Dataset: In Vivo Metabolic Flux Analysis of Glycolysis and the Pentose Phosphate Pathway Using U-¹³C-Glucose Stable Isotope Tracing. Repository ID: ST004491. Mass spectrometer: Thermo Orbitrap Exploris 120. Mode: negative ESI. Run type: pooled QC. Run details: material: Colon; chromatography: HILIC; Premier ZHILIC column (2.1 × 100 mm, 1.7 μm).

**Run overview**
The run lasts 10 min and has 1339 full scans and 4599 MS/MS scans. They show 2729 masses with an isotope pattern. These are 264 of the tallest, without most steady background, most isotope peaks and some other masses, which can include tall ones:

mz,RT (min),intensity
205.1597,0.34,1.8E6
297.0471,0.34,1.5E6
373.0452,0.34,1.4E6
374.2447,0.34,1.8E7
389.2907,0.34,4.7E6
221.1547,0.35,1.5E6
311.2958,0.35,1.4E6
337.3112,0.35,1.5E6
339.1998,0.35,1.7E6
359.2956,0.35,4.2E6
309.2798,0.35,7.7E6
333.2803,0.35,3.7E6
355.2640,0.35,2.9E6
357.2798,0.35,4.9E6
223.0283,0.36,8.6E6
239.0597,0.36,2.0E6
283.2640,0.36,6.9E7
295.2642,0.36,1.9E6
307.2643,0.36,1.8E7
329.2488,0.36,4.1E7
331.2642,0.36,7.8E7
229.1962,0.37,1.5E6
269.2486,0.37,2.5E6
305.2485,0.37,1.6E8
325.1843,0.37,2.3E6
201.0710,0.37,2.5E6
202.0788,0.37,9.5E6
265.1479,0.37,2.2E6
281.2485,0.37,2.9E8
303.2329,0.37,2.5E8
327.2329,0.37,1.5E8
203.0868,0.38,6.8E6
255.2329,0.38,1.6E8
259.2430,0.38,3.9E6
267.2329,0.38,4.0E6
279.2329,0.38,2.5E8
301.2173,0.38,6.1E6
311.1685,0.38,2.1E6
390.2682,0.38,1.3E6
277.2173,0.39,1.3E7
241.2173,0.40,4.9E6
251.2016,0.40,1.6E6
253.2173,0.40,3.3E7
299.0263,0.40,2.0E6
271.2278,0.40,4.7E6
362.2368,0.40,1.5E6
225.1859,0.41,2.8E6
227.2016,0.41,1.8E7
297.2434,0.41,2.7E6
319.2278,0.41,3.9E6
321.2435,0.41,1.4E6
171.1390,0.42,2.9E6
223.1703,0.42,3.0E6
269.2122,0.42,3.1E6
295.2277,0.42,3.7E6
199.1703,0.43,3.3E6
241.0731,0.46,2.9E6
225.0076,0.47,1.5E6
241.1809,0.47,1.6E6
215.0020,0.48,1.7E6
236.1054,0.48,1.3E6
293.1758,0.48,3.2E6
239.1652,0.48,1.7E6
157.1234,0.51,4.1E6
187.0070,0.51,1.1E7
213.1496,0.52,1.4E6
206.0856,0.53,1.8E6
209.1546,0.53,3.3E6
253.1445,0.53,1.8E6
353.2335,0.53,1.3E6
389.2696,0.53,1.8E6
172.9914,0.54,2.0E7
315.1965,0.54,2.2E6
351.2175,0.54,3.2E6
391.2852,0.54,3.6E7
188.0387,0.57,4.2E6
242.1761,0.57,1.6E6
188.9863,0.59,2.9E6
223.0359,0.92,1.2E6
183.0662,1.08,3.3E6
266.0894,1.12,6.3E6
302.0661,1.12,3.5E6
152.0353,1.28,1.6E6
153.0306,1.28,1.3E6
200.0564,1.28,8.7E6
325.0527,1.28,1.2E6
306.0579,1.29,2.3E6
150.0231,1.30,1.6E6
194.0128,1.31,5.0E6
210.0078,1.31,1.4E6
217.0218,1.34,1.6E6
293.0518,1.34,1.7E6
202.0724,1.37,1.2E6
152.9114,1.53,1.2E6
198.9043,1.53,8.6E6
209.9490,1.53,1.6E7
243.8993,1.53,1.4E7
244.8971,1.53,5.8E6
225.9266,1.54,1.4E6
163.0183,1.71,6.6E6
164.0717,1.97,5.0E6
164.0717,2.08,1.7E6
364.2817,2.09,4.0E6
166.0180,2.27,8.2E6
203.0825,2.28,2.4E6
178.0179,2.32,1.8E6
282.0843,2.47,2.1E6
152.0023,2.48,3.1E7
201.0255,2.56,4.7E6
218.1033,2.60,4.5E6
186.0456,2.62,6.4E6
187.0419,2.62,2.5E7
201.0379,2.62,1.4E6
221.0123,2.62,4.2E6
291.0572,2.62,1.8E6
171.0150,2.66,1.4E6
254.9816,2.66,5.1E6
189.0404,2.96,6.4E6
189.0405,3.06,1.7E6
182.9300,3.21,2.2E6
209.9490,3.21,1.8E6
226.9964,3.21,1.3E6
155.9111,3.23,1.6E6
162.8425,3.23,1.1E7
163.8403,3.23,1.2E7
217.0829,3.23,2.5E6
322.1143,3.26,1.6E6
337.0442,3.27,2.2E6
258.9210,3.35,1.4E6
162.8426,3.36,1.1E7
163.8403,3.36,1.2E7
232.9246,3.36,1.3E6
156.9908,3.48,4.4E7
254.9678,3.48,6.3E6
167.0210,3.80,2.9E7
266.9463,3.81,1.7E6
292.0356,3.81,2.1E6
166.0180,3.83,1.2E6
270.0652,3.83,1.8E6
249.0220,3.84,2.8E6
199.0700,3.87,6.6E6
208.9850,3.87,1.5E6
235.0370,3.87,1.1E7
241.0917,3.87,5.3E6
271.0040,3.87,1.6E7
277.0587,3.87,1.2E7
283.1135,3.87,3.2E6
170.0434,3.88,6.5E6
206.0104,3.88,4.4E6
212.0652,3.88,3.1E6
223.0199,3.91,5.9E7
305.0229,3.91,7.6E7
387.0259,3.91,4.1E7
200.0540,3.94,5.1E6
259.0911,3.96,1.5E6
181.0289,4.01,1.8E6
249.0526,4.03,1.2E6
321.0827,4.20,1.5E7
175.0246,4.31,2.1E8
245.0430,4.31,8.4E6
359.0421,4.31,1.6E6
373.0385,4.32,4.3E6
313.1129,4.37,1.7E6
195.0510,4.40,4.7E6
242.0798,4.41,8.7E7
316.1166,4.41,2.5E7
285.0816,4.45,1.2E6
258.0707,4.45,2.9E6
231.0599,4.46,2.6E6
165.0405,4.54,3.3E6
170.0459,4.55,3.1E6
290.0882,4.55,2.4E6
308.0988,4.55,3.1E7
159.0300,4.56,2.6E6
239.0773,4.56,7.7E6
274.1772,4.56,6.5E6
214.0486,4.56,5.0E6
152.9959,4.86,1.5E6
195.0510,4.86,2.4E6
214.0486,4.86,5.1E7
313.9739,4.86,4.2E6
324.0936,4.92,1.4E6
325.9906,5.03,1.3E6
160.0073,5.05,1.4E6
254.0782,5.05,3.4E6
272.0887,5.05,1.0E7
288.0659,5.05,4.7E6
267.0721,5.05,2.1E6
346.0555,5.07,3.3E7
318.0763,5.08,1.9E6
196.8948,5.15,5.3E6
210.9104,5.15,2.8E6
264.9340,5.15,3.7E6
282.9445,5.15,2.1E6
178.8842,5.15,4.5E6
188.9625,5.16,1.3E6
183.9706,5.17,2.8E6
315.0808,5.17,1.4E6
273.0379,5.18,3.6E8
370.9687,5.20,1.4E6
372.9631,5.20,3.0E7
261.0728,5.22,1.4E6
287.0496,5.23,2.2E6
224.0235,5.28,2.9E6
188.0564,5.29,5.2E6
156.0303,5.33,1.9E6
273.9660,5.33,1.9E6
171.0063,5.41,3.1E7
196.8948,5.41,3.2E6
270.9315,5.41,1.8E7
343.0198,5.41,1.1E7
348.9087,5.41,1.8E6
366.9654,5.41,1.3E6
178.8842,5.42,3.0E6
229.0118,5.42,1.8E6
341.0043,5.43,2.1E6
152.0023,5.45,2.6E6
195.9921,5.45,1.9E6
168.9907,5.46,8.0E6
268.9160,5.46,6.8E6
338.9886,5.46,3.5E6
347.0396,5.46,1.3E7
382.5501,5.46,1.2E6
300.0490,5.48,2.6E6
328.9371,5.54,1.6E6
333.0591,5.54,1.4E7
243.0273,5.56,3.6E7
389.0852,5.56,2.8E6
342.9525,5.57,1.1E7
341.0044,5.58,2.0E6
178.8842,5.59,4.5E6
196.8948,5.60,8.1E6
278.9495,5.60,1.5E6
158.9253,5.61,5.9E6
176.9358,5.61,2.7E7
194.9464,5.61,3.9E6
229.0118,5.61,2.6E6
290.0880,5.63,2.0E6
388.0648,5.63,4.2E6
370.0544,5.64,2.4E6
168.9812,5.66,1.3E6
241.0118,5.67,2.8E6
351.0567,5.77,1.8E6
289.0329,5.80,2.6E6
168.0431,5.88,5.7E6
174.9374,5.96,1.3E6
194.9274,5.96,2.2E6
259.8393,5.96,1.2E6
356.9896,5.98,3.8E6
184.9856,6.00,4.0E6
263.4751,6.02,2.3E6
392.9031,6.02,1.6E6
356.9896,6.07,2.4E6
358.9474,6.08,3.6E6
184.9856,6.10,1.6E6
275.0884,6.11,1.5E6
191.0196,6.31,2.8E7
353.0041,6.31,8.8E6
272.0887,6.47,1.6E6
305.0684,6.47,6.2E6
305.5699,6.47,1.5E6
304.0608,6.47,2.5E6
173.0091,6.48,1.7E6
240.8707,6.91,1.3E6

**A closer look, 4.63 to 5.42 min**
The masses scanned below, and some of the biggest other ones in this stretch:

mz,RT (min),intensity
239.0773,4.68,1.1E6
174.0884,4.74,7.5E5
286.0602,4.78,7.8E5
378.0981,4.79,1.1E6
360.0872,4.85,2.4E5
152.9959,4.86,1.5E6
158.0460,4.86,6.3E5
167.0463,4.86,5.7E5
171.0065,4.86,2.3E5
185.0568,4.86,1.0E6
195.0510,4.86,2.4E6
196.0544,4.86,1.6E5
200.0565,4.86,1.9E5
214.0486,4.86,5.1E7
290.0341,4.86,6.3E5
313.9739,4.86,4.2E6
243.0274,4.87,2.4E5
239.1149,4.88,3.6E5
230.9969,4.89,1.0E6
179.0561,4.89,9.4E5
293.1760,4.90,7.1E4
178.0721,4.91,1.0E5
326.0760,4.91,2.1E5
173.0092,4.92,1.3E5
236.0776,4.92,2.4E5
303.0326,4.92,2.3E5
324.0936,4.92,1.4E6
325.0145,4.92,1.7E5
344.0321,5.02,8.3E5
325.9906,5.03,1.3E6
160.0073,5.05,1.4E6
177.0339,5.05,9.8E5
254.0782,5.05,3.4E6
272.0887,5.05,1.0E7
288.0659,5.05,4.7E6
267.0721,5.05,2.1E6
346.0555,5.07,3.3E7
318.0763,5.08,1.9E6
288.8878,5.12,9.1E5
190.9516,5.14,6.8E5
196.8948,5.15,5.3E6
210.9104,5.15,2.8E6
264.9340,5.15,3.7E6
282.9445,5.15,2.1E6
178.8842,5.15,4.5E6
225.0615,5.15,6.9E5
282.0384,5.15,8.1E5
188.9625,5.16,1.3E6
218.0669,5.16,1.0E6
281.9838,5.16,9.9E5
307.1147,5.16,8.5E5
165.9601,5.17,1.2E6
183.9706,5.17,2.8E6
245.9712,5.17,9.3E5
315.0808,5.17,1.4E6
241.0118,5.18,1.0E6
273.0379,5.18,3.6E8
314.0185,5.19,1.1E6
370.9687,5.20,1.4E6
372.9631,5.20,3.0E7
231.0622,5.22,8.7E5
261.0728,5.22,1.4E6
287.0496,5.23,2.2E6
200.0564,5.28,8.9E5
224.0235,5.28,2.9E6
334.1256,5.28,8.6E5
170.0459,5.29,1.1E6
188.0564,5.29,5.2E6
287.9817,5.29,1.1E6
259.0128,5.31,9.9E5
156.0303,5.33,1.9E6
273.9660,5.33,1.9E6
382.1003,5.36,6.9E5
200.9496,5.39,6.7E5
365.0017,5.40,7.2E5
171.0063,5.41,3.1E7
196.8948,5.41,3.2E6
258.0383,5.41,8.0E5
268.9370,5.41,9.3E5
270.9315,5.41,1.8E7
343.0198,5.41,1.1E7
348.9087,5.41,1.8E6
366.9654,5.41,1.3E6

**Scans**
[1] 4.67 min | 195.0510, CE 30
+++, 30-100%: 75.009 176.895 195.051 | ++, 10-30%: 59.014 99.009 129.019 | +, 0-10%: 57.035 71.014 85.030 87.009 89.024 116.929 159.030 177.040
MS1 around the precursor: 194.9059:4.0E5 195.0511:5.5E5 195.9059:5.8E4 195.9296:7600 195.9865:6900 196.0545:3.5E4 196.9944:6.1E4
Level 3: C6H12O7 | [M-H]- | Gluconic acid or isomer | C(O)(CO)C(O)C(O)C(O)C(=O)O. Compound class: Organooxygen compounds.
Fragment ions:
57.035 C3H5O-
59.014 C2H3O2-
71.014 C3H3O2-
75.009 C2H3O3-
85.030 C4H5O2-
87.009 C3H3O3-
89.024 C3H5O3-
99.009 C4H3O3-
129.019 C5H5O4-
159.030 C6H7O5- (2 H2O lost)
177.040 C6H9O6- (H2O lost)
195.051 C6H11O7- precursor

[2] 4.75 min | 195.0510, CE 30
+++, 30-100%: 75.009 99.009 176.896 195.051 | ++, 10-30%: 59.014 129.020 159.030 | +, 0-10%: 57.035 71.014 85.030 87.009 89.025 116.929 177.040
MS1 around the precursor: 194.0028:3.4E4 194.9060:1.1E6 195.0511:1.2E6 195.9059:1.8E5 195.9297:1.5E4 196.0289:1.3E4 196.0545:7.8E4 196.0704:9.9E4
Tentative: Gluconic acid (C6H12O7, [M-H]-), O=C(O)C(O)C(O)C(O)C(O)CO, or a close isomer.
Fragment ions:
57.035 C3H5O-
59.014 C2H3O2-
71.014 C3H3O2-
75.009 C2H3O3-
85.030 C4H5O2-
87.009 C3H3O3-
89.025 C3H5O3-
99.009 C4H3O3-
129.020 C5H5O4-
159.030 C6H7O5- (2 H2O lost)
177.040 C6H9O6- (H2O lost)
195.051 C6H11O7- precursor

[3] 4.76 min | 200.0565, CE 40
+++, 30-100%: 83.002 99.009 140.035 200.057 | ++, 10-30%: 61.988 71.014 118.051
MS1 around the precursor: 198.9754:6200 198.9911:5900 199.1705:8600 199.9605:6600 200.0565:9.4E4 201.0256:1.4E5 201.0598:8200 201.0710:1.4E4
Tentative composition C8H10NO5-. Confidence 0.68.
Fragment ions:
71.014 C3H3O2-
83.002 C3HNO2-•
99.009 C4H3O3-
118.051 C4H8NO3- (C4H2O2 lost)
140.035 C6H6NO3- (C2H4O2 lost)
200.057 C8H10NO5- precursor

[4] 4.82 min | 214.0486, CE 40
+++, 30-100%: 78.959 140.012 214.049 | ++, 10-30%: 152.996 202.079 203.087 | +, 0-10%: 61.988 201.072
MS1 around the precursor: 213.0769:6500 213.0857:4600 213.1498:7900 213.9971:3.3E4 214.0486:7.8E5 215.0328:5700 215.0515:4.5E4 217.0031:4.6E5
Composition C5H13NO6P-; not identified further. Confidence 1.00. Class: Glycerophospholipids.
Fragment ions:
78.959 O3P-
140.012 C2H7NO4P- (C3H6O2 lost)
152.996 C3H6O5P- (C2H7NO lost)
214.049 C5H13NO6P- precursor

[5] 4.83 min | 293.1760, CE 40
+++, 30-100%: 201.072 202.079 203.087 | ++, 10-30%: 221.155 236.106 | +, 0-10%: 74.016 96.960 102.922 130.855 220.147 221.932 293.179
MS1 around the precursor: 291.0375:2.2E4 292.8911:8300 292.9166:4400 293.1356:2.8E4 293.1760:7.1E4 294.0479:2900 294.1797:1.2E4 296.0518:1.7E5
Tentative composition C17H25O4-. Some main peaks are unassigned, so the spectrum may be mixed.

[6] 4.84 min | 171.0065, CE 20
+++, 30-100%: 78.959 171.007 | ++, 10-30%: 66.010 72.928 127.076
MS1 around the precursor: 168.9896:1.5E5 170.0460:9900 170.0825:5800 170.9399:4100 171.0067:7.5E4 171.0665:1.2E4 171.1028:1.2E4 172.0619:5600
Composition C3H8O6P-; not identified further. Confidence 1.00.
Fragment ions:
78.959 O3P- (C3H8O3 lost)
171.007 C3H8O6P- precursor

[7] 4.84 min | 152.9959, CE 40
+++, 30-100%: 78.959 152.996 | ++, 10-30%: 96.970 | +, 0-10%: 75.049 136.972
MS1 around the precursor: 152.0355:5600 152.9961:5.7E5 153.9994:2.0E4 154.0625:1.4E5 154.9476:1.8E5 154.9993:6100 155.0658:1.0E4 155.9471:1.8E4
Elutes with scan 4, whose fragments include this mass, so it may be a piece formed before the scan. From this scan alone: Composition C3H6O5P-; not identified further. Confidence 0.99.
Fragment ions:
78.959 O3P- (C3H6O2 lost)
96.970 H2O4P- (C3H4O lost)
152.996 C3H6O5P- precursor

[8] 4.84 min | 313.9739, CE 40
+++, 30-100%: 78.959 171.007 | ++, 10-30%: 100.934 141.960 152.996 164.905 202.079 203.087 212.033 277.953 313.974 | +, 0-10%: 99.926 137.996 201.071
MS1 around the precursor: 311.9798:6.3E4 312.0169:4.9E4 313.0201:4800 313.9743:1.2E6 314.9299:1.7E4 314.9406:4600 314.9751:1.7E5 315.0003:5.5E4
Likely inorganic or metal-containing ion. Confidence 0.80.

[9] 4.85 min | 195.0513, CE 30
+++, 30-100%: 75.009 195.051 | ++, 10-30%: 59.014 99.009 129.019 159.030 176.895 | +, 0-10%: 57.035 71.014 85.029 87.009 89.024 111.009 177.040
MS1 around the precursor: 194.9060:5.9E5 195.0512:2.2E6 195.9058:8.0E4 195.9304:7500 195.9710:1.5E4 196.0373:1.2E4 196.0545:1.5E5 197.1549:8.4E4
[M-H]- of C6H12O7. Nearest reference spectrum Gluconic acid, C(O)(CO)C(O)C(O)C(O)C(=O)O; the fit is partial, so an isomer is as likely. Class: Organic oxygen compounds / Organooxygen compounds.
Fragment ions:
57.035 C3H5O-
59.014 C2H3O2-
71.014 C3H3O2-
75.009 C2H3O3-
85.029 C4H5O2-
87.009 C3H3O3-
89.024 C3H5O3-
99.009 C4H3O3-
111.009 C5H3O3-
129.019 C5H5O4-
159.030 C6H7O5- (2 H2O lost)
177.040 C6H9O6- (H2O lost)
195.051 C6H11O7- precursor

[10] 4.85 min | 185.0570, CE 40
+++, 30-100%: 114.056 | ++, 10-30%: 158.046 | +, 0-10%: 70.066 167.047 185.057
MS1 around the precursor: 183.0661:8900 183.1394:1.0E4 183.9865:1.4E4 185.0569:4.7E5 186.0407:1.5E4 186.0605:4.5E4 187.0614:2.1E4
Likely formula C7H10N2O4 ([M-H]-, ion C7H9N2O4-). Confidence 0.87.
Fragment ions:
114.056 C5H8NO2- (C2HNO2 lost)
158.046 C6H8NO4- (HCN lost)
167.047 C7H7N2O3- (H2O lost)
185.057 C7H9N2O4- precursor

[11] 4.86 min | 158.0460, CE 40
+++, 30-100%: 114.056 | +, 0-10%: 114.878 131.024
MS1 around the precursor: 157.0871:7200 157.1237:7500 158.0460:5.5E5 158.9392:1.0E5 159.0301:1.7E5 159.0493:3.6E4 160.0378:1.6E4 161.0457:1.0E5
Appears at about the same time as scan 10, whose fragments include this mass, so it may be a piece broken off in the ion source. From this scan alone: Likely formula C6H9NO4 ([M-H]-, ion C6H8NO4-). Confidence 0.89.
Candidates for C6H9NO4 [M-H]-, with the chance of each:
CCG-IV, NC(C(=O)O)C1CC1C(=O)O, p=0.08
pyrrolidine-2,4-dicarboxylic acid, O=C(O)C1CNC(C(=O)O)C1, p=0.04
not listed, p=0.88
Fragment ions:
114.056 C5H8NO2- (CO2 lost)

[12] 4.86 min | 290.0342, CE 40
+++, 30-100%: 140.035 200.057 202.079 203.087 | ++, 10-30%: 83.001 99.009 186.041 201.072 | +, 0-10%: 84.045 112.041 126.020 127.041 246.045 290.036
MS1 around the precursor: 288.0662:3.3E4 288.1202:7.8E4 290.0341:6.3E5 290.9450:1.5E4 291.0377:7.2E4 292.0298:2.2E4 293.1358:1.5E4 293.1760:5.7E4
Fragments with one fitting formula: 140.035 C6H6NO3-, 126.020 C5H4NO3-, 112.041 C5H6NO2-, 99.009 C4H3O3-.

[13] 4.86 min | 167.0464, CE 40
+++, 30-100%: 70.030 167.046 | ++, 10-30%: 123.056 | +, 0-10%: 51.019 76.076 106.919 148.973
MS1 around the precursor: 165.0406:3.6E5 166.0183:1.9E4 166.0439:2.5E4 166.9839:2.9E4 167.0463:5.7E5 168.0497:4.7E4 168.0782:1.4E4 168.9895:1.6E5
Composition C7H7N2O3-; not identified further. Confidence 0.97.
Candidates for C7H8N2O3 [M-H]-, with the chance of each:
4-(2-cyanoethylamino)-4-oxobut-2-enoic acid, N#CCCNC(=O)C=CC(=O)O, p=0.11
N-(prop-2-enoylcarbamoyl)prop-2-enamide, C=CC(=O)NC(=O)NC(=O)C=C, p=0.10
not listed, p=0.79
Fragment ions:
70.030 C3H4NO- (C4H3NO2 lost)
123.056 C6H7N2O- (CO2 lost)
167.046 C7H7N2O3- precursor

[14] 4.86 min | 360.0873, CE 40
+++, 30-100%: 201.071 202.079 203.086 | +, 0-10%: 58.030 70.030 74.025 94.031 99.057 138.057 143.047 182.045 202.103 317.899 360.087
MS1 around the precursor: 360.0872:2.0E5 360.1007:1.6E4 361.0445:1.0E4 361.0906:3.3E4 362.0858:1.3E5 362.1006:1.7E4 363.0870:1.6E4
Ranked ion formulas (unconfirmed): C21H14NO5- 0.75. The first would be C21H15NO5 as [M-H]-. Assuming C21H14NO5-: fragment formulas: 94.031 C5H4NO-, 74.025 C2H4NO2-, 70.030 C3H4NO-.

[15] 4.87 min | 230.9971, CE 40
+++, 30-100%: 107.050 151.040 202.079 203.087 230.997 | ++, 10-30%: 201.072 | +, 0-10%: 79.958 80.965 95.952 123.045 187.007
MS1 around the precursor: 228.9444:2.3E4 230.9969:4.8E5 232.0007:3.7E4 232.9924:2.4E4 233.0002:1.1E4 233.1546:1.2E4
Likely formula C8H8O6S ([M-H]-, ion C8H7O6S-). Confidence 0.93.
Candidates for C8H8O6S [M-H]-, with the chance of each:
2-[4-(sulfooxy)phenyl]acetic acid, O=C(O)Cc1ccc(OS(=O)(=O)O)cc1, p=0.35
3-Hydroxyphenylaceitic acid sulfate, O=C(O)Cc1cccc(OS(=O)(=O)O)c1, p=0.04
not listed, p=0.61
Fragment ions:
107.050 C7H7O-
151.040 C8H7O3- (SO3 lost)
230.997 C8H7O6S- precursor

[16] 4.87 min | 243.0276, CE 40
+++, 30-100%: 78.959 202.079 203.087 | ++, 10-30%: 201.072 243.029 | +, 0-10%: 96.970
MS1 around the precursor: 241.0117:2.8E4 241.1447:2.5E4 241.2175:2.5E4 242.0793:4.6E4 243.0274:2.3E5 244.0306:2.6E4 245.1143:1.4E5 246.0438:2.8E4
Likely formula C6H13O8P ([M-H]-, ion C6H12O8P-).

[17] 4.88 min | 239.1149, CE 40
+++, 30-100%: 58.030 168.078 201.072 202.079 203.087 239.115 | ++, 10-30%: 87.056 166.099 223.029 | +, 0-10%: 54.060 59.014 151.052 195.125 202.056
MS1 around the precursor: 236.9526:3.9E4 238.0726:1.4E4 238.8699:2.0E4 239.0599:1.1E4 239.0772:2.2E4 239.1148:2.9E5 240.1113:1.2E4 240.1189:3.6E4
Tentatively Anserine, Cn1cncc1CC(NC(=O)CCN)C(=O)O (C10H16N4O3, [M-H]-).

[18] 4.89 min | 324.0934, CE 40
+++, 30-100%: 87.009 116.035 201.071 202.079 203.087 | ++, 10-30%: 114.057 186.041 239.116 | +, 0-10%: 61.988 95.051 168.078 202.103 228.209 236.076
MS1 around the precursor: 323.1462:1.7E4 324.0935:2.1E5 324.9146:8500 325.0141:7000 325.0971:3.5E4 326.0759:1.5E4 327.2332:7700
Fragments with one fitting formula: 116.035 C4H6NO3-, 114.057 C5H8NO2-, 87.009 C3H3O3-.

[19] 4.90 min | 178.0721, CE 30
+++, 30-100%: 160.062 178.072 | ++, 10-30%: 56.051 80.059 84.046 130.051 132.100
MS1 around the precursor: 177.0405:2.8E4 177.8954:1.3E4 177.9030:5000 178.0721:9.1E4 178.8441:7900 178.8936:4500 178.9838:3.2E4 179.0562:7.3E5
Composition C6H12NO5-; not identified further. Confidence 0.99.
Candidates for C6H13NO5 [M-H]-, with the chance of each:
Tricine, O=C(O)CNC(CO)(CO)CO, p=0.29
2-(2,3-dihydroxypropylamino)-3-hydroxypropanoic acid, O=C(O)C(CO)NCC(O)CO, p=0.03
not listed, p=0.68
Fragment ions:
56.051 C3H6N-
84.046 C4H6NO- (C2H6O4 lost)
130.051 C5H8NO3- (CH4O2 lost)
160.062 C6H10NO4- (H2O lost)
178.072 C6H12NO5- precursor

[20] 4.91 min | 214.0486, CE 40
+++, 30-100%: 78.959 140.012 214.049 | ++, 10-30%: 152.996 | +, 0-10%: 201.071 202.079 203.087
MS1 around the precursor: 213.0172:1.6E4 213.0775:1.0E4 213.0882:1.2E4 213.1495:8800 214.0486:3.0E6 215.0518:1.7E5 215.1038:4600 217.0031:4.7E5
Composition C5H13NO6P-; not identified further. Confidence 1.00.
Fragment ions:
78.959 O3P-
140.012 C2H7NO4P- (C3H6O2 lost)
152.996 C3H6O5P- (C2H7NO lost)
214.049 C5H13NO6P- precursor

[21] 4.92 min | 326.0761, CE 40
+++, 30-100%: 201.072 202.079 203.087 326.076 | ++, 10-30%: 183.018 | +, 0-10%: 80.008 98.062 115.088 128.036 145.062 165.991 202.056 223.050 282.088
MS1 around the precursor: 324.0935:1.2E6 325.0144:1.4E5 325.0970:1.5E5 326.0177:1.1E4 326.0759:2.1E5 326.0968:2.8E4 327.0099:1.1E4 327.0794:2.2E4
Ranked ion formulas (unconfirmed): C14H11F3N3O3- 0.70; C19H14ClFNO- 0.28. The first would be C14H12F3N3O3 as [M-H]-. Assuming C14H11F3N3O3-: fragment formulas: 183.018 C8H2F3N2-, 145.062 C5H9N2O3-, 128.036 C5H6NO3-, 98.062 C5H8NO-.

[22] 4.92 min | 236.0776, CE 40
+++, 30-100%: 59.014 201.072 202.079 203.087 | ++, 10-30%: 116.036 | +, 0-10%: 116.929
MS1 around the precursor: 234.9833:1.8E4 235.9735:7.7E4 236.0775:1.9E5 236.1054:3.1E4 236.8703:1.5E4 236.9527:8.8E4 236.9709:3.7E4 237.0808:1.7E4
Tentative composition C8H14NO7-. Some main peaks are unassigned, so the spectrum may be mixed.

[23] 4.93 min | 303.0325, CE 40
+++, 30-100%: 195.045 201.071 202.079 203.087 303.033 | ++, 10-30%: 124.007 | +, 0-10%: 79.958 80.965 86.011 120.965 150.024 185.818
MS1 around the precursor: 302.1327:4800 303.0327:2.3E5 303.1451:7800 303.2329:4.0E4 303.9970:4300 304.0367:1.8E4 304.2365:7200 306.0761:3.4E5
Likely formula C7H16N2O7S2 ([M-H]-, ion C7H15N2O7S2-).

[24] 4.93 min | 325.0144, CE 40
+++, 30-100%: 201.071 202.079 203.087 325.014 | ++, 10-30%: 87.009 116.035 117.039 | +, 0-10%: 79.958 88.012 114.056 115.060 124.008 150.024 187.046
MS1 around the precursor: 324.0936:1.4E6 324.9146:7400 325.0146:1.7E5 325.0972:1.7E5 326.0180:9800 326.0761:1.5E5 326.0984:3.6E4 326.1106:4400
Elutes with scan 23, and together they fit one molecule, C7H16N2O7S2, as [M-H]- there and [M+Na-2H]- here. So this ion is probably C7H14N2NaO7S2-.

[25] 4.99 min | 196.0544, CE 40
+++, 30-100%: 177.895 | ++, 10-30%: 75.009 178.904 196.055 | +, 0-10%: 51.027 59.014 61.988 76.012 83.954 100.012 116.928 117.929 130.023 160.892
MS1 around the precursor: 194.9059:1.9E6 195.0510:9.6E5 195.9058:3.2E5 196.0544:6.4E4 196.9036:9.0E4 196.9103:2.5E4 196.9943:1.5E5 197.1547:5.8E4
Tentative composition C6H11O7-. What was isolated is the M+1 isotope of that ion. The spectrum may be mixed.

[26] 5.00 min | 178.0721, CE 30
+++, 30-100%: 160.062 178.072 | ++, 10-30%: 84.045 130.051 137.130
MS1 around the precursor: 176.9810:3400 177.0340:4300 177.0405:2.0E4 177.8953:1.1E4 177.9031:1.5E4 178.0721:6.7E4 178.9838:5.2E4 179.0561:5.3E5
Likely formula C6H13NO5 ([M-H]-, ion C6H12NO5-). Confidence 0.83.
Candidates, with the chance of each:
Tricine, O=C(O)CNC(CO)(CO)CO as [M-H]-, p=0.37
N-Lactoyl ethanolamine, CC(O)C(=O)NCCO as [M+HCOO]-, p=0.08
not listed, p=0.55
Fragment ions:
84.045 C4H6NO- (C2H6O4 lost)
130.051 C5H8NO3- (CH4O2 lost)
160.062 C6H10NO4- (H2O lost)
178.072 C6H12NO5- precursor

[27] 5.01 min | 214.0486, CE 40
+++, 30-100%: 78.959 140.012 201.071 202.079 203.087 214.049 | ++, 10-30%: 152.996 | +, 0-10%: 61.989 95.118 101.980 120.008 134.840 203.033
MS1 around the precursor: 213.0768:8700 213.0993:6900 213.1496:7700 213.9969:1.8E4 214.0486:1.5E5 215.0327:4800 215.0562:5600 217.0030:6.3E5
Composition C5H13NO6P-; not identified further. Some main peaks are unassigned, so the spectrum may be mixed.

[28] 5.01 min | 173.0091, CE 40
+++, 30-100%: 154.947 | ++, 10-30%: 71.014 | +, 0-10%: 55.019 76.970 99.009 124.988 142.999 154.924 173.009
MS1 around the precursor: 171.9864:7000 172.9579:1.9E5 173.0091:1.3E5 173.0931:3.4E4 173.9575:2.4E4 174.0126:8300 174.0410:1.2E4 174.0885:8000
Likely formula C6H6O6 ([M-H]-, ion C6H5O6-). Some main peaks are unassigned, so the spectrum may be mixed. The spectrum may be mixed.

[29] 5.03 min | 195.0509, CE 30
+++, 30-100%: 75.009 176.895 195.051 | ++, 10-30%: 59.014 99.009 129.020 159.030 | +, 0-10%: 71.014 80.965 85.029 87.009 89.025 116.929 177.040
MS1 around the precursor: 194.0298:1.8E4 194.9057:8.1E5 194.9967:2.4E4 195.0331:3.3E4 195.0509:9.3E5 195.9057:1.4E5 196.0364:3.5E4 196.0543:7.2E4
Formula C6H12O7, ion [M-H]-. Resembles Gluconic acid (O=C(O)C(O)C(O)C(O)C(O)CO) but not peak for peak; possibly an isomer.
Fragment ions:
59.014 C2H3O2-
71.014 C3H3O2-
75.009 C2H3O3-
85.029 C4H5O2-
87.009 C3H3O3-
89.025 C3H5O3-
99.009 C4H3O3-
129.020 C5H5O4-
159.030 C6H7O5- (2 H2O lost)
177.040 C6H9O6- (H2O lost)
195.051 C6H11O7- precursor

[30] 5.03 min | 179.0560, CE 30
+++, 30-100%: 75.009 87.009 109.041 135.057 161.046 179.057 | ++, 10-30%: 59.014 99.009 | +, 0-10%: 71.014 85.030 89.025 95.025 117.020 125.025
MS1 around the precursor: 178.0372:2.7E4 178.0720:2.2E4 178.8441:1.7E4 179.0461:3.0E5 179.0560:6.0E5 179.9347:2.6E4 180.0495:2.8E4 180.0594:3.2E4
Composition C6H11O6-; not identified further. Confidence 1.00. Class: Organooxygen compounds.
Fragment ions:
59.014 C2H3O2-
71.014 C3H3O2-
75.009 C2H3O3-
85.030 C4H5O2- (C2H6O4 lost)
87.009 C3H3O3- (C3H8O3 lost)
89.025 C3H5O3- (C3H6O3 lost)
99.009 C4H3O3-
117.020 C4H5O4- (C2H6O2 lost)
125.025 C6H5O3- (3 H2O lost)
161.046 C6H9O5- (H2O lost)
179.057 C6H11O6- precursor

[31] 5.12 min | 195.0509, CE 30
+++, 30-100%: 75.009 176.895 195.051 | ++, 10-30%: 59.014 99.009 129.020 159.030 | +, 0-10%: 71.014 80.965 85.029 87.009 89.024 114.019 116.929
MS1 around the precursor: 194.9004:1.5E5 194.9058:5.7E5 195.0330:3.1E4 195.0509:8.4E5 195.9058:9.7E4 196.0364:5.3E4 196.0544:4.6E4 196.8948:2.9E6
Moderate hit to Gluconic acid, O=C(O)C(O)C(O)C(O)C(O)CO; C6H12O7 as [M-H]-. The formula is firmer than the structure. (Organic oxygen compounds > Organooxygen compounds).
Fragment ions:
59.014 C2H3O2-
71.014 C3H3O2-
75.009 C2H3O3-
85.029 C4H5O2-
87.009 C3H3O3-
89.024 C3H5O3-
99.009 C4H3O3-
129.020 C5H5O4-
159.030 C6H7O5- (2 H2O lost)
195.051 C6H11O7- precursor

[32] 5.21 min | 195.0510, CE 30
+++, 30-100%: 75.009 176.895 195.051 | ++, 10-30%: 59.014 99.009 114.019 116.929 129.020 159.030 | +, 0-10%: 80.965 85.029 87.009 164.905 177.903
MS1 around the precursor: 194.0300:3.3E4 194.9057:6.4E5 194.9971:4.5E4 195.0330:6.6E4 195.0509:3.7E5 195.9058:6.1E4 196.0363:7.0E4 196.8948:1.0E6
Composition C6H11O7-; not identified further. This scan alone may not settle the call. The spectrum may be mixed.

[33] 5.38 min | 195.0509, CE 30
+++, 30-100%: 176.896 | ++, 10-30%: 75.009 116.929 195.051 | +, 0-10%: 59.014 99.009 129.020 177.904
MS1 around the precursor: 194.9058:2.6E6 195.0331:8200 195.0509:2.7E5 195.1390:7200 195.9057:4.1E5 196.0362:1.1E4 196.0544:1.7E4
Tentative composition C6H11O7-. The spectrum may be mixed.

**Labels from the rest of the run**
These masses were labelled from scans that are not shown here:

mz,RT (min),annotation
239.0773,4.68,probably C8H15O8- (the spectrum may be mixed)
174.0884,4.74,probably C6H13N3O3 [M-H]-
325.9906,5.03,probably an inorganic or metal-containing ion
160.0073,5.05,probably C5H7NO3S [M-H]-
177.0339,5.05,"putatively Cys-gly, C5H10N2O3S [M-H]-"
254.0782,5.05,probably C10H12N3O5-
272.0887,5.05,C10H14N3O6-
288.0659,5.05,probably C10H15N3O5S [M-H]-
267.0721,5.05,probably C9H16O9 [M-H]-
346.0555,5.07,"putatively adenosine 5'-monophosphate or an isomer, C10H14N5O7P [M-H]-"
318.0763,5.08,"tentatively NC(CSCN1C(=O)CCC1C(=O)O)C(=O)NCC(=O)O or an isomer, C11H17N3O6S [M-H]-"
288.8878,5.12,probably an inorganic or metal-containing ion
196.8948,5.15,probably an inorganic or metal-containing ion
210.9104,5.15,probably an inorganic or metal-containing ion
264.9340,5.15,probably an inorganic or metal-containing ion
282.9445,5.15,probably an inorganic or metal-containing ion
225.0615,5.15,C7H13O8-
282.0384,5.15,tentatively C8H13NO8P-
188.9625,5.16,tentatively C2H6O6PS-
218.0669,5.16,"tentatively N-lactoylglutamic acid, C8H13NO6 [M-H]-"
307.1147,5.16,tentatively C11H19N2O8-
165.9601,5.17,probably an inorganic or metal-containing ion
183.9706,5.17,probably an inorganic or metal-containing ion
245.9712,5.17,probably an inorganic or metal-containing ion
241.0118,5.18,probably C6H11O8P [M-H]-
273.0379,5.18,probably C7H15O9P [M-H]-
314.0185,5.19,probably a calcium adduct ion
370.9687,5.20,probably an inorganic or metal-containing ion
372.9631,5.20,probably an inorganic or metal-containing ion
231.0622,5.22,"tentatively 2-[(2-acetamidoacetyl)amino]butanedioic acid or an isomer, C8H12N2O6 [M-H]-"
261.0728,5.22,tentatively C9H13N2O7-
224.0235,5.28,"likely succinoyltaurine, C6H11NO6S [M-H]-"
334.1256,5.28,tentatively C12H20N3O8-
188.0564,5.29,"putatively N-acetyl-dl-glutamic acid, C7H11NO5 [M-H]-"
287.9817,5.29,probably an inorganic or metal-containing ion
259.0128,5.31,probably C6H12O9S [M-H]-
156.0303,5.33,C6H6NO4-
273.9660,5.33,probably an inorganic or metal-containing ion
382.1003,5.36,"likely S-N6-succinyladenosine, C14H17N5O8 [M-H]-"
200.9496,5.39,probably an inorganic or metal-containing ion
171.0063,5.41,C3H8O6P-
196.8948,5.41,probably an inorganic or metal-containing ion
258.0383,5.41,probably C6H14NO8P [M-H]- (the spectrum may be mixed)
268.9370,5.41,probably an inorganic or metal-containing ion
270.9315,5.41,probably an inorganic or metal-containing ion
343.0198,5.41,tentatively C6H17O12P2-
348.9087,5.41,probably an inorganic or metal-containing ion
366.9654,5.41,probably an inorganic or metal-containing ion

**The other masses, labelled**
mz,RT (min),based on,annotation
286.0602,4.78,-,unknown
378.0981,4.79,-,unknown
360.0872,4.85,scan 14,unknown
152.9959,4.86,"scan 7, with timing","C3H6O5P-, probably an in-source fragment of the molecule that gives 214.0486 (C5H13NO6P-)"
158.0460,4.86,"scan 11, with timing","C6H8NO4-, probably an in-source fragment of the molecule that gives 185.0568 (C7H10N2O4)"
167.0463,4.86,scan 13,C7H7N2O3-
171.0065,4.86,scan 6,C3H8O6P-
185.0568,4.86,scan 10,probably C7H10N2O4 [M-H]-
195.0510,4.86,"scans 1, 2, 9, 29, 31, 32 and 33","tentatively Gluconic acid or an isomer, C6H12O7 [M-H]-"
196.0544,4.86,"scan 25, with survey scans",probably an isotope peak of 195.0510
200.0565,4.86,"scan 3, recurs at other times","tentatively C8H10NO5- (perhaps background, or a peak's tail)"
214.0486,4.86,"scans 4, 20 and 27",C5H13NO6P-
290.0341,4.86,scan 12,unknown
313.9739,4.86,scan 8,probably an inorganic or metal-containing ion
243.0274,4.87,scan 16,probably C6H13O8P [M-H]-
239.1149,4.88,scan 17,"tentatively Anserine, C10H16N4O3 [M-H]-"
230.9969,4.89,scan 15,probably C8H8O6S [M-H]-
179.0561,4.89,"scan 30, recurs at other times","C6H11O6- (perhaps background, or a peak's tail)"
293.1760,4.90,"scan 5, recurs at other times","tentatively C17H25O4- (the spectrum may be mixed) (perhaps background, or a peak's tail)"
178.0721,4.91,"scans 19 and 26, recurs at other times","probably C6H13NO5 [M-H]- (perhaps background, or a peak's tail)"
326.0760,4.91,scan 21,unknown
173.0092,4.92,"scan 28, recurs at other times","probably C6H6O6 [M-H]- (the spectrum may be mixed) (perhaps background, or a peak's tail)"
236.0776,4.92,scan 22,tentatively C8H14NO7- (the spectrum may be mixed)
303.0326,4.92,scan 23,probably C7H16N2O7S2 [M-H]-
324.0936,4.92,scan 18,unknown
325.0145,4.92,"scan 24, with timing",probably [M+Na-2H]- of the molecule that gives 303.0326 (C7H16N2O7S2)
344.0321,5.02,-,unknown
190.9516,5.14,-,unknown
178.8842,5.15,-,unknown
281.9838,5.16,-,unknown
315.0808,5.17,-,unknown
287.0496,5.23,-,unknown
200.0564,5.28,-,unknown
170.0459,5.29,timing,probably [M-H-H2O]- of the molecule that gives 188.0564 (putatively N-acetyl-dl-glutamic acid)
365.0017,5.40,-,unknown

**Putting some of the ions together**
- At 4.86 min, 2 masses probably come from one molecule, C7H10N2O4: 185.0568 [M-H]- and 158.0460 fragment.
- At 4.92 min, 2 masses probably come from one molecule, C7H16N2O7S2: 303.0326 [M-H]- and 325.0145 [M+Na-2H]-.
- At 5.29 min, 2 masses probably come from one molecule, putatively N-acetyl-dl-glutamic acid (C7H11NO5): 188.0564 [M-H]- and 170.0459 [M-H-H2O]-.